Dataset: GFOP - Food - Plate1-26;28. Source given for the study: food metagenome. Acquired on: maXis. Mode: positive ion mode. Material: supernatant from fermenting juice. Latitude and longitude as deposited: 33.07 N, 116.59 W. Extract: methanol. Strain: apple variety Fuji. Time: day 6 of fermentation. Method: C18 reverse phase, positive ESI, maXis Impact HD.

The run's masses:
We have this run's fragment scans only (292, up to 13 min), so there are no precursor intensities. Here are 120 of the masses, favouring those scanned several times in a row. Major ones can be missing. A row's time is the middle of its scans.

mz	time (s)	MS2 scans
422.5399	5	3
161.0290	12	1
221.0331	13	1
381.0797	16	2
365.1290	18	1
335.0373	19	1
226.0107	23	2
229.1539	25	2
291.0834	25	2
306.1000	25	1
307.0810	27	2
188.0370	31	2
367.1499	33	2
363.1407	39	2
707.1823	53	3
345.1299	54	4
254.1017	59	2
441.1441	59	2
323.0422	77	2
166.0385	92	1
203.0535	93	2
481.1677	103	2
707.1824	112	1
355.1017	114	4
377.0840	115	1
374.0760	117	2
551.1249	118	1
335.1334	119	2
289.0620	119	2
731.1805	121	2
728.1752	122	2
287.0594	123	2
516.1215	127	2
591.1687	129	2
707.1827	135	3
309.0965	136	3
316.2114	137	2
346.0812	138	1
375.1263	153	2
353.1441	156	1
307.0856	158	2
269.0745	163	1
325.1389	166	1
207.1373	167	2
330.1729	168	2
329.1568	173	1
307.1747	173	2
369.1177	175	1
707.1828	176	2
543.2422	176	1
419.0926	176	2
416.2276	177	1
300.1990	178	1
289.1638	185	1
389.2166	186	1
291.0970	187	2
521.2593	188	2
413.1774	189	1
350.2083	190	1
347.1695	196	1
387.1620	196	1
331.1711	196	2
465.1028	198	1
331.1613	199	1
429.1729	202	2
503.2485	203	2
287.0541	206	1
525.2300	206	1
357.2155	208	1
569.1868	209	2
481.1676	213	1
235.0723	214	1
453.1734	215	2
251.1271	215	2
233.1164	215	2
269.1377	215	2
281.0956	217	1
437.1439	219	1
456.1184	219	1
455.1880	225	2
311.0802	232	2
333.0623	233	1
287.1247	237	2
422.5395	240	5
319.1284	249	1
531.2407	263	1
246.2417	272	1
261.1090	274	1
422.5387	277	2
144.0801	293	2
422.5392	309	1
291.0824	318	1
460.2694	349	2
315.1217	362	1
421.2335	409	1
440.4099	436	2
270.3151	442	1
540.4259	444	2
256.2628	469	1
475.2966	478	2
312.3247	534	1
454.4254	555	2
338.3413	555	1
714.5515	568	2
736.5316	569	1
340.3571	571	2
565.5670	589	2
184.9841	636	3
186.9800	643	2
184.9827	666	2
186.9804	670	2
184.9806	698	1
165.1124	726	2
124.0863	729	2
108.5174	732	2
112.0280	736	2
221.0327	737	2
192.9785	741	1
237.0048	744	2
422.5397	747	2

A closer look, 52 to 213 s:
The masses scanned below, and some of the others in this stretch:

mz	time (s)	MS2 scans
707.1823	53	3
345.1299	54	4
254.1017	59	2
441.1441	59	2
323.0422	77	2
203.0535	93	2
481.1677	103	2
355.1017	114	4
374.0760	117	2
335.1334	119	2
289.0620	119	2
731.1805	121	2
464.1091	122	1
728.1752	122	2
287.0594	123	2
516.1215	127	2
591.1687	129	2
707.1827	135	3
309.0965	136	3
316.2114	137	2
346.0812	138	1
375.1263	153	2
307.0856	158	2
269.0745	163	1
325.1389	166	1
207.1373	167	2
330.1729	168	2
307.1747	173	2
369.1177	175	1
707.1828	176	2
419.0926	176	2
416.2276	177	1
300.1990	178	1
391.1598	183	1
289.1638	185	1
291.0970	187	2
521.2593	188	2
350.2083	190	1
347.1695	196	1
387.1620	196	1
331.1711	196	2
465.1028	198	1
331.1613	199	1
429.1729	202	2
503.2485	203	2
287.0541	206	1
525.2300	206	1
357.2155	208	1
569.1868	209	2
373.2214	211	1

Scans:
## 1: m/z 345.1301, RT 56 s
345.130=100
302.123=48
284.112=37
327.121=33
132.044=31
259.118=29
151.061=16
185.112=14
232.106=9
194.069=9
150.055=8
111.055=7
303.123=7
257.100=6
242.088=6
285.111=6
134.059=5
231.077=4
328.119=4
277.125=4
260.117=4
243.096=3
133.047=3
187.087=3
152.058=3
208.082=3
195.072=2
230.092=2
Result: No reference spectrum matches. No confident formula. Mass differences fit HNCO to 302.123. Low-mass fragments fit 111.055 C5H7N2O+.

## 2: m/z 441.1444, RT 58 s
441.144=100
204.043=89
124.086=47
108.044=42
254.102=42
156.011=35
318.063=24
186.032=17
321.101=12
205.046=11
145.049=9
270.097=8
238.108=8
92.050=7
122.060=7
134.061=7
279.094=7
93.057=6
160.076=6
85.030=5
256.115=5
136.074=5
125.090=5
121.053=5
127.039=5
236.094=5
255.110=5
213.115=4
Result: Likely Cc1cc(C)nc(NS(=O)(=O)c2ccc(NC3OC(CO)C(O)C(O)C3O)cc2)n1 (C18H24N4O7S, [M+H]+). Confidence 0.76. Class: Benzene and substituted derivatives.
Peak assignments: 92.050 C6H6N+; 108.044 C6H6NO+; 122.060 C7H8NO+; 124.086 C6H10N3+ (piece *Nc1nc(C)cc(C)n1); 127.039 C6H7O3+; 136.074 C8H10NO+; 145.049 C6H9O4+; 156.011 C6H6NO2S+; 160.076 C10H10NO+; 236.094 C9H18NO4S+; 254.102 C12H16NO5+ (piece *c1ccc(NC2OC(CO)C(O)C(O)C2O)cc1); 255.110 C7H19N4O4S+; 256.115 C16H18NS+; 270.097 C12H16NO6+; 318.063 C12H16NO7S+ (piece *S(=O)(=O)c1ccc(NC2OC(CO)C(O)C(O)C2O)cc1); 321.101 C14H17N4O3S+; 441.144 C18H25N4O7S+ precursor
Chance of each structure for C18H24N4O7S [M+H]+: Cc1cc(C)nc(NS(=O)(=O)c2ccc(NC3OC(CO)C(O)C(O)C3O)cc2)n1 (0.76); not listed (0.24)

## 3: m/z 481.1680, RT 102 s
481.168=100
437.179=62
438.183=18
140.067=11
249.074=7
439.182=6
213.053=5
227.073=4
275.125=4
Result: Ion formula probably C21H30NaO11+. This ion alone may not settle the call.

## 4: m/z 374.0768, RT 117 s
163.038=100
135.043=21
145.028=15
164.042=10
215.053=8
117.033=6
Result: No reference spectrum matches. Tentative formulas, best first: C15H15F3N3O3S+, score 0.81. The first would be C15H14F3N3O3S as [M+H]+. Under C15H15F3N3O3S+: fragments: 145.028 C9H5O2+, 135.043 C8H7O2+, 117.033 C8H5O+.

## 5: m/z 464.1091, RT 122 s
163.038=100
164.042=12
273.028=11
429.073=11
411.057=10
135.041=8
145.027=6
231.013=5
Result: The ion is best explained as C21H15FN7O5+.
Peak assignments: 145.027 C9H5O2+; 429.073 C21H10FN6O4+

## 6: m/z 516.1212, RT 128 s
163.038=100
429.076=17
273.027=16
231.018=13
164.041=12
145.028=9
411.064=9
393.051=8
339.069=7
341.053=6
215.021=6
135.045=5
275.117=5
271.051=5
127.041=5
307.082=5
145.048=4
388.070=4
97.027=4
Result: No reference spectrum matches. Tentative formulas, best first: C27H22N3O6S+, score 0.14.

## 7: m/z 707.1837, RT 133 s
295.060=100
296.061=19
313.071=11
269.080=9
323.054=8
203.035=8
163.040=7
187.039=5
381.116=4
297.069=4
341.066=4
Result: Ion C32H35O18+, likely [M+H]+ of C32H34O18; structure open. Confidence 0.83.
Peak assignments: 187.039 C11H7O3+; 269.080 C16H13O4+; 295.060 C17H11O5+; 323.054 C18H11O6+; 381.116 C18H21O9+
Chance of each structure for C32H34O18 [M+H]+: O=C(OC1CC(O)(C(=O)O)CC(O)C1O)C1=Cc2cc(O)c(O)cc2C(c2ccc(O)c(O)c2)C1C(=O)OC1CC(O)(C(=O)O)CC(O)C1O (0.50); O=C(C=Cc1cc(O)c2c(c1)C(c1ccc(O)c(O)c1)C(C(=O)OC1CC(O)(C(=O)O)CC(O)C1O)O2)OC1CC(O)(C(=O)O)CC(O)C1O (0.04); O=C(C=Cc1ccc(O)c2c1C(C(=O)OC1CC(O)(C(=O)O)CC(O)C1O)C(c1ccc(O)c(O)c1)O2)OC1CC(O)(C(=O)O)CC(O)C1O (0.04); O=C(C=Cc1cc(O)c2c(c1)C(C(=O)OC1CC(O)(C(=O)O)CC(O)C1O)C(c1ccc(O)c(O)c1)O2)OC1CC(O)(C(=O)O)CC(O)C1O (0.03); not listed (0.39)

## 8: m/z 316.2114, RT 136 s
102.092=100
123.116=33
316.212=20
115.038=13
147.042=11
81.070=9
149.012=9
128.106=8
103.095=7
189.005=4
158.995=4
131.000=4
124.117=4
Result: Ion C16H30NO5+, likely [M+H]+ of C16H29NO5; structure open. Confidence 0.89. Class: Fatty Acyls.
Peak assignments: 81.070 C6H9+; 102.092 C5H12NO+; 115.038 C5H7O3+; 123.116 C9H15+; 128.106 C7H14NO+; 316.212 C16H30NO5+ precursor
Chance of each structure for C16H29NO5 [M+H]+: COC(=O)CCC(=O)OCCN1C(C)(C)CC(O)CC1(C)C (0.11); CC1(C)CC(OC(=O)CCCC(=O)O)CC(C)(C)N1CCO (in silico) (0.03); COC(=O)CCC(=O)OC1CC(C)(C)N(CCO)C(C)(C)C1 (in silico) (0.03); not listed (0.83)

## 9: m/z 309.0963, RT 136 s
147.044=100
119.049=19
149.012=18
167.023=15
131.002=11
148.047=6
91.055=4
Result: Ion formula probably C15H17O7+. Confidence 0.78.
Peak assignments: 119.049 C8H7O+; 147.044 C9H7O2+

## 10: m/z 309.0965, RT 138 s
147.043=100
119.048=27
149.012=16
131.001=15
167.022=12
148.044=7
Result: Ion formula probably C15H17O7+. Confidence 0.78. Class: Cinnamic acids and derivatives.
Peak assignments: 119.048 C8H7O+; 147.043 C9H7O2+

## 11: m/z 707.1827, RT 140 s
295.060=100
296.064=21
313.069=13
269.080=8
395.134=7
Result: Tentatively O=C(OC1CC(O)(C(=O)O)CC(O)C1O)C1=Cc2cc(O)c(O)cc2C(c2ccc(O)c(O)c2)C1C(=O)OC1CC(O)(C(=O)O)CC(O)C1O (C32H34O18, [M+H]+). Confidence 0.51. Class: Aryltetralin lignans.
Peak assignments: 269.080 C16H13O4+; 295.060 C17H11O5+; 313.069 C17H13O6+; 395.134 C19H23O9+
Chance of each structure for C32H34O18 [M+H]+: O=C(OC1CC(O)(C(=O)O)CC(O)C1O)C1=Cc2cc(O)c(O)cc2C(c2ccc(O)c(O)c2)C1C(=O)OC1CC(O)(C(=O)O)CC(O)C1O (0.51); O=C(C=Cc1cc(O)c2c(c1)C(c1ccc(O)c(O)c1)C(C(=O)OC1CC(O)(C(=O)O)CC(O)C1O)O2)OC1CC(O)(C(=O)O)CC(O)C1O (0.04); O=C(C=Cc1ccc(O)c2c1C(C(=O)OC1CC(O)(C(=O)O)CC(O)C1O)C(c1ccc(O)c(O)c1)O2)OC1CC(O)(C(=O)O)CC(O)C1O (0.04); O=C(C=Cc1cc(O)c2c(c1)C(C(=O)OC1CC(O)(C(=O)O)CC(O)C1O)C(c1ccc(O)c(O)c1)O2)OC1CC(O)(C(=O)O)CC(O)C1O (0.03); not listed (0.38)

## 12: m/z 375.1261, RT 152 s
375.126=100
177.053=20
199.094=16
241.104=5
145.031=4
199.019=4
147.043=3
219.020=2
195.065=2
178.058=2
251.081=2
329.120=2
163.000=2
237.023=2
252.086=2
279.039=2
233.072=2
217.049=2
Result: Ion C14H24NaO10+, likely [M+Na]+ of C14H24O10; structure open.

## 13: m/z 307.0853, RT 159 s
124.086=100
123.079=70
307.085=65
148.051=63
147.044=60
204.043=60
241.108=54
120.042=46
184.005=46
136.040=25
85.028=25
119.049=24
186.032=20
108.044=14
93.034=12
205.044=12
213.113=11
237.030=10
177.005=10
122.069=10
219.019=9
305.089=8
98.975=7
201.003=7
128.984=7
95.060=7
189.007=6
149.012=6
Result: Likely Cc1cc(C)nc(NS(=O)(=O)c2ccc(NC=O)cc2)n1 (C13H14N4O3S, [M+H]+). Confidence 0.70. Class: Benzene and substituted derivatives.
Peak assignments: 85.028 C4H5O2+; 93.034 C6H5O+; 95.060 C5H7N2+; 108.044 C6H6NO+; 119.049 C8H7O+; 120.042 C5H4N4+•; 123.079 C6H9N3+•; 124.086 C6H10N3+ (piece *Nc1nc(C)cc(C)n1); 147.044 C9H7O2+; 148.051 C7H6N3O+; 184.005 C7H6NO3S+ (piece *S(=O)(=O)c1ccc(NC=O)cc1); 186.032 C6H8N3O2S+ (piece *S(=O)(=O)Nc1nc(C)cc(C)n1); 189.007 C4H5N4O3S+; 204.043 C6H10N3O3S+; 213.113 C12H13N4+; 241.108 C13H13N4O+; 307.085 C13H15N4O3S+ precursor
Chance of each structure for C13H14N4O3S [M+H]+: Cc1cc(C)nc(NS(=O)(=O)c2ccc(NC=O)cc2)n1 (0.70); not listed (0.30)

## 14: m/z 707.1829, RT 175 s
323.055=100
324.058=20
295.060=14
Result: Ion formula probably C32H35O18+. Confidence 0.80.
Peak assignments: 295.060 C17H11O5+; 323.055 C18H11O6+

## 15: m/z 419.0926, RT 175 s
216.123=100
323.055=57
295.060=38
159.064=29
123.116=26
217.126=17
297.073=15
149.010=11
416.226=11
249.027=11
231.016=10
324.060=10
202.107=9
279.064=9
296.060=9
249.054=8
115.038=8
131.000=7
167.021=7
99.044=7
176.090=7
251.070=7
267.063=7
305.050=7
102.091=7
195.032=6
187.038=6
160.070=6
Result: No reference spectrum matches. No confident formula. Low-mass fragments fit 123.116 C9H15+, 102.091 C5H12NO+, 99.044 C5H7O2+.

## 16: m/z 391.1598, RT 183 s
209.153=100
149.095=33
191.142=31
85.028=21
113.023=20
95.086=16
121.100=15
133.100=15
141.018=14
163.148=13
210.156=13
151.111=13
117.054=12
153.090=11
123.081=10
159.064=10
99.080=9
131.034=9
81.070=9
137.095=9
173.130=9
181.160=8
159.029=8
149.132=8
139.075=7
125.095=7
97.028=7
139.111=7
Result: Formula C17H26O10 ([M+H]+), rings plus double bonds: 5. No structure assigned.
Peak assignments: 81.070 C6H9+; 85.028 C4H5O2+; 95.086 C7H11+; 97.028 C5H5O2+; 99.080 C6H11O+; 113.023 C5H5O3+; 117.054 C5H9O3+; 121.100 C9H13+; 123.081 C8H11O+; 125.095 C8H13O+; 131.034 C5H7O4+; 133.100 C10H13+; 137.095 C9H13O+; 139.075 C8H11O2+; 139.111 C9H15O+; 141.018 C6H5O4+; 149.095 C10H13O+; 149.132 C11H17+; 151.111 C10H15O+; 153.090 C9H13O2+; 159.029 C6H7O5+; 159.064 C7H11O4+; 163.148 C12H19+; 191.142 C13H19O+; 209.153 C13H21O2+

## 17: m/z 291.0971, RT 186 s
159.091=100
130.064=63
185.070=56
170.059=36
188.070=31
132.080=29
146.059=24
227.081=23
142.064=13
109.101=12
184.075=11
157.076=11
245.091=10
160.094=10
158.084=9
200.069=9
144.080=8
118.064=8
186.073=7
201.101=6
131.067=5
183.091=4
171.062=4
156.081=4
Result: Tentatively Malonyltryptophan, O=C(O)CC(=O)NC(Cc1c[nH]c2ccccc12)C(=O)O (C14H14N2O5, [M+H]+). Confidence 0.66. Class: Carboxylic acids and derivatives.
Peak assignments: 118.064 C8H8N+; 130.064 C9H8N+; 132.080 C9H10N+; 142.064 C10H8N+; 144.080 C10H10N+; 146.059 C9H8NO+; 156.081 C11H10N+; 159.091 C10H11N2+; 170.059 C11H8NO+; 183.091 C12H11N2+; 184.075 C12H10NO+; 185.070 C11H9N2O+; 188.070 C11H10NO2+; 200.069 C12H10NO2+; 201.101 C12H13N2O+; 227.081 C13H11N2O2+; 245.091 C13H13N2O3+
Chance of each structure for C14H14N2O5 [M+H]+: Malonyltryptophan, O=C(O)CC(=O)NC(Cc1c[nH]c2ccccc12)C(=O)O (0.66); not listed (0.34)

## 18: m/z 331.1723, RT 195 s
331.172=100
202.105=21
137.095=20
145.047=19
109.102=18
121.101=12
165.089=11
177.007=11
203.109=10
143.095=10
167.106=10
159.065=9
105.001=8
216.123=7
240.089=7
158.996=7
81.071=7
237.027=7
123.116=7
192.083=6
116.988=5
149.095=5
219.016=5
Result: The ion is C14H28NaO7+. This ion alone may not settle the call.

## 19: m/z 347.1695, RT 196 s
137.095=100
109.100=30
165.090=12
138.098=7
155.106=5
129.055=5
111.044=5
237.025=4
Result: The ion is C16H27O8+. Confidence 0.99.
Peak assignments: 109.100 C8H13+; 111.044 C6H7O2+; 137.095 C9H13O+; 155.106 C9H15O2+; 165.090 C10H13O2+

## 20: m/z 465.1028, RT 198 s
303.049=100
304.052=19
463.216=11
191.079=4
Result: Level 2: Hyperoside | C21H20O12 | [M+H]+ | O=c1c(OC2OC(CO)C(O)C(O)C2O)c(-c2ccc(O)c(O)c2)oc2cc(O)cc(O)c12 The spectrum does not separate it from Isoquercitroside (O=c1c(OC2OC(C(O)CO)C(O)C2O)c(-c2ccc(O)c(O)c2)oc2cc(O)cc(O)c12).
Peak assignments: 303.049 C15H11O7+

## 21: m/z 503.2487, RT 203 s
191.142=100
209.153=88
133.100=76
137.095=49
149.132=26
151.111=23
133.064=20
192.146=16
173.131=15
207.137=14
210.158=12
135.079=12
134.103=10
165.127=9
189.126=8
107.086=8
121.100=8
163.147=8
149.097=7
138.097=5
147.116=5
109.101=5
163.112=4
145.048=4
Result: Tentatively CC1=C(C=CC(C)OC2OC(COC3OCC(O)C(O)C3O)C(O)C(O)C2O)C(C)(C)CC(=O)C1 or a related isomer (C24H38O11, [M+H]+). Confidence 0.50. Class: Fatty Acyls.
Peak assignments: 107.086 C8H11+; 109.101 C8H13+; 133.064 C9H9O+; 133.100 C10H13+; 135.079 C9H11O+; 137.095 C9H13O+; 147.116 C11H15+; 149.132 C11H17+; 151.111 C10H15O+; 163.112 C11H15O+; 163.147 C12H19+; 165.127 C11H17O+; 173.131 C13H17+; 189.126 C13H17O+; 191.142 C13H19O+; 207.137 C13H19O2+; 209.153 C13H21O2+
Chance of each structure for C24H38O11 [M+H]+: CC1=C(C=CC(C)OC2OC(COC3OCC(O)C(O)C3O)C(O)C(O)C2O)C(C)(C)CC(=O)C1 (0.25); CC1=CC(=O)CC(C)(C)C1C=CC(C)OC1OC(COC2OC(CO)C(O)C2O)C(O)C(O)C1O (0.07); CC1=C(C=CC(C)OC2OC(CO)C(O)C(O)C2OC2OCC(O)(CO)C2O)C(C)(C)CC(=O)C1 (0.05); 3-Oxo-alpha-ionol 9-[apiosyl-(1->6)-glucoside], CC1=CC(=O)CC(C)(C)C1C=CC(C)OC1OC(COC2OCC(O)(CO)C2O)C(O)C(O)C1O (0.03); not listed (0.60)

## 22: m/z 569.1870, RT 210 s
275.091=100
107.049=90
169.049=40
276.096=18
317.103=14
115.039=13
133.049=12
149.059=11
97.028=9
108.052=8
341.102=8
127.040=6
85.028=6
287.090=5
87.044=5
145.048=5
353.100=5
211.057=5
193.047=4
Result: Ion C26H33O14+, likely [M+H]+ of C26H32O14; structure open. Confidence 1.00. Class: Flavonoids.
Peak assignments: 85.028 C4H5O2+; 87.044 C4H7O2+; 97.028 C5H5O2+; 107.049 C7H7O+; 115.039 C5H7O3+; 133.049 C5H9O4+; 145.048 C6H9O4+; 149.059 C9H9O2+; 169.049 C8H9O4+; 275.091 C15H15O5+; 287.090 C16H15O5+; 341.102 C19H17O6+

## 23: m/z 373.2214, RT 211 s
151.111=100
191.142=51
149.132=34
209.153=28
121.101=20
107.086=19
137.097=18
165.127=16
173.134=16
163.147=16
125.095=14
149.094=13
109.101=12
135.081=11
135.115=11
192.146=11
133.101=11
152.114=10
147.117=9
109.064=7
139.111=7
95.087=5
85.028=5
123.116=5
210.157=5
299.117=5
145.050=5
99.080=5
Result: Level 3: related to the [M+H]+ ion of a known compound, CC(=O)CCC1=C(C)C(OC2OC(CO)C(O)C(O)C2O)C(O)CC1(C)C, with -O (-15.9949 Da). Ion C19H33O7+, neutral C19H32O7. Treat the relationship as a lead only.
Peak assignments: 85.028 C4H5O2+; 99.080 C6H11O+; 107.086 C8H11+; 109.064 C7H9O+; 109.101 C8H13+; 121.101 C9H13+; 123.116 C9H15+; 125.095 C8H13O+; 133.101 C10H13+; 135.081 C9H11O+; 135.115 C10H15+; 139.111 C9H15O+; 147.117 C11H15+; 149.132 C11H17+; 151.111 C10H15O+; 163.147 C12H19+; 191.142 C13H19O+; 209.153 C13H21O2+

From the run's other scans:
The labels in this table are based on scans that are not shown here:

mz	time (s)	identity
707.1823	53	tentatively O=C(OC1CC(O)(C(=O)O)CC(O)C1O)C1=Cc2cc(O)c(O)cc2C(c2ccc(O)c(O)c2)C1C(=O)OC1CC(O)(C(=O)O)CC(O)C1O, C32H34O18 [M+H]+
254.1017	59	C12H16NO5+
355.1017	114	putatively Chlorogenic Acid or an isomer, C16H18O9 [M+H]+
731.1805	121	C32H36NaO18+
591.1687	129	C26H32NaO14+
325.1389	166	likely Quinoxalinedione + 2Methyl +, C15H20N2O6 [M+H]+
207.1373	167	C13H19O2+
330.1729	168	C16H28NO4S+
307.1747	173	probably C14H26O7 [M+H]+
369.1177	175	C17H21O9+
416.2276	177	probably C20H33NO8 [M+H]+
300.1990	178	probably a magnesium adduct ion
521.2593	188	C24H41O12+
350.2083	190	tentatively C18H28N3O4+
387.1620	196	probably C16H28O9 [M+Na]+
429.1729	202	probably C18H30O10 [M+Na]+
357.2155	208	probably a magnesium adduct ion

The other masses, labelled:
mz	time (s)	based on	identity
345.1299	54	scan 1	unknown
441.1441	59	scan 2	likely Cc1cc(C)nc(NS(=O)(=O)c2ccc(NC3OC(CO)C(O)C(O)C3O)cc2)n1, C18H24N4O7S [M+H]+
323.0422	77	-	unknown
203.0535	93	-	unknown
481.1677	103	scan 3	tentatively C21H30NaO11+
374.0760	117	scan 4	unknown
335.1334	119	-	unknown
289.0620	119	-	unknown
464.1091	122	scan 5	C21H15FN7O5+
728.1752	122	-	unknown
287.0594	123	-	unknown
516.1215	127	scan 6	unknown
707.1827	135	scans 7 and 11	tentatively O=C(OC1CC(O)(C(=O)O)CC(O)C1O)C1=Cc2cc(O)c(O)cc2C(c2ccc(O)c(O)c2)C1C(=O)OC1CC(O)(C(=O)O)CC(O)C1O, C32H34O18 [M+H]+
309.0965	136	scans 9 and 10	tentatively C15H17O7+
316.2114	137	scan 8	probably C16H29NO5 [M+H]+
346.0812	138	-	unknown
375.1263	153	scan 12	probably C14H24O10 [M+Na]+
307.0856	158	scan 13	likely Cc1cc(C)nc(NS(=O)(=O)c2ccc(NC=O)cc2)n1, C13H14N4O3S [M+H]+
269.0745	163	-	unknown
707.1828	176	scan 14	tentatively C32H35O18+
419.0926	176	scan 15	unknown
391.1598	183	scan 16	probably C17H26O10 [M+H]+
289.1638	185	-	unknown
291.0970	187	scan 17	tentatively Malonyltryptophan, C14H14N2O5 [M+H]+
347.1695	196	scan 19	C16H27O8+
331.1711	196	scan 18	probably C14H28NaO7+
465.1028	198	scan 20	putatively Hyperoside or an isomer, C21H20O12 [M+H]+
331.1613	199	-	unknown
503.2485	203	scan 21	tentatively CC1=C(C=CC(C)OC2OC(COC3OCC(O)C(O)C3O)C(O)C(O)C2O)C(C)(C)CC(=O)C1 or an isomer, C24H38O11 [M+H]+
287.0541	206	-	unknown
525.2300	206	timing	probably [M+Na]+ of the molecule that gives 503.2485 (C24H38O11)
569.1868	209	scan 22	probably C26H32O14 [M+H]+
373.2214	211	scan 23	probably C19H32O7 [M+H]+

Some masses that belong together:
- At 203 s, 2 masses probably come from one molecule, tentatively CC1=C(C=CC(C)OC2OC(COC3OCC(O)C(O)C3O)C(O)C(O)C2O)C(C)(C)CC(=O)C1 or an isomer (C24H38O11): 503.2485 [M+H]+ and 525.2300 [M+Na]+.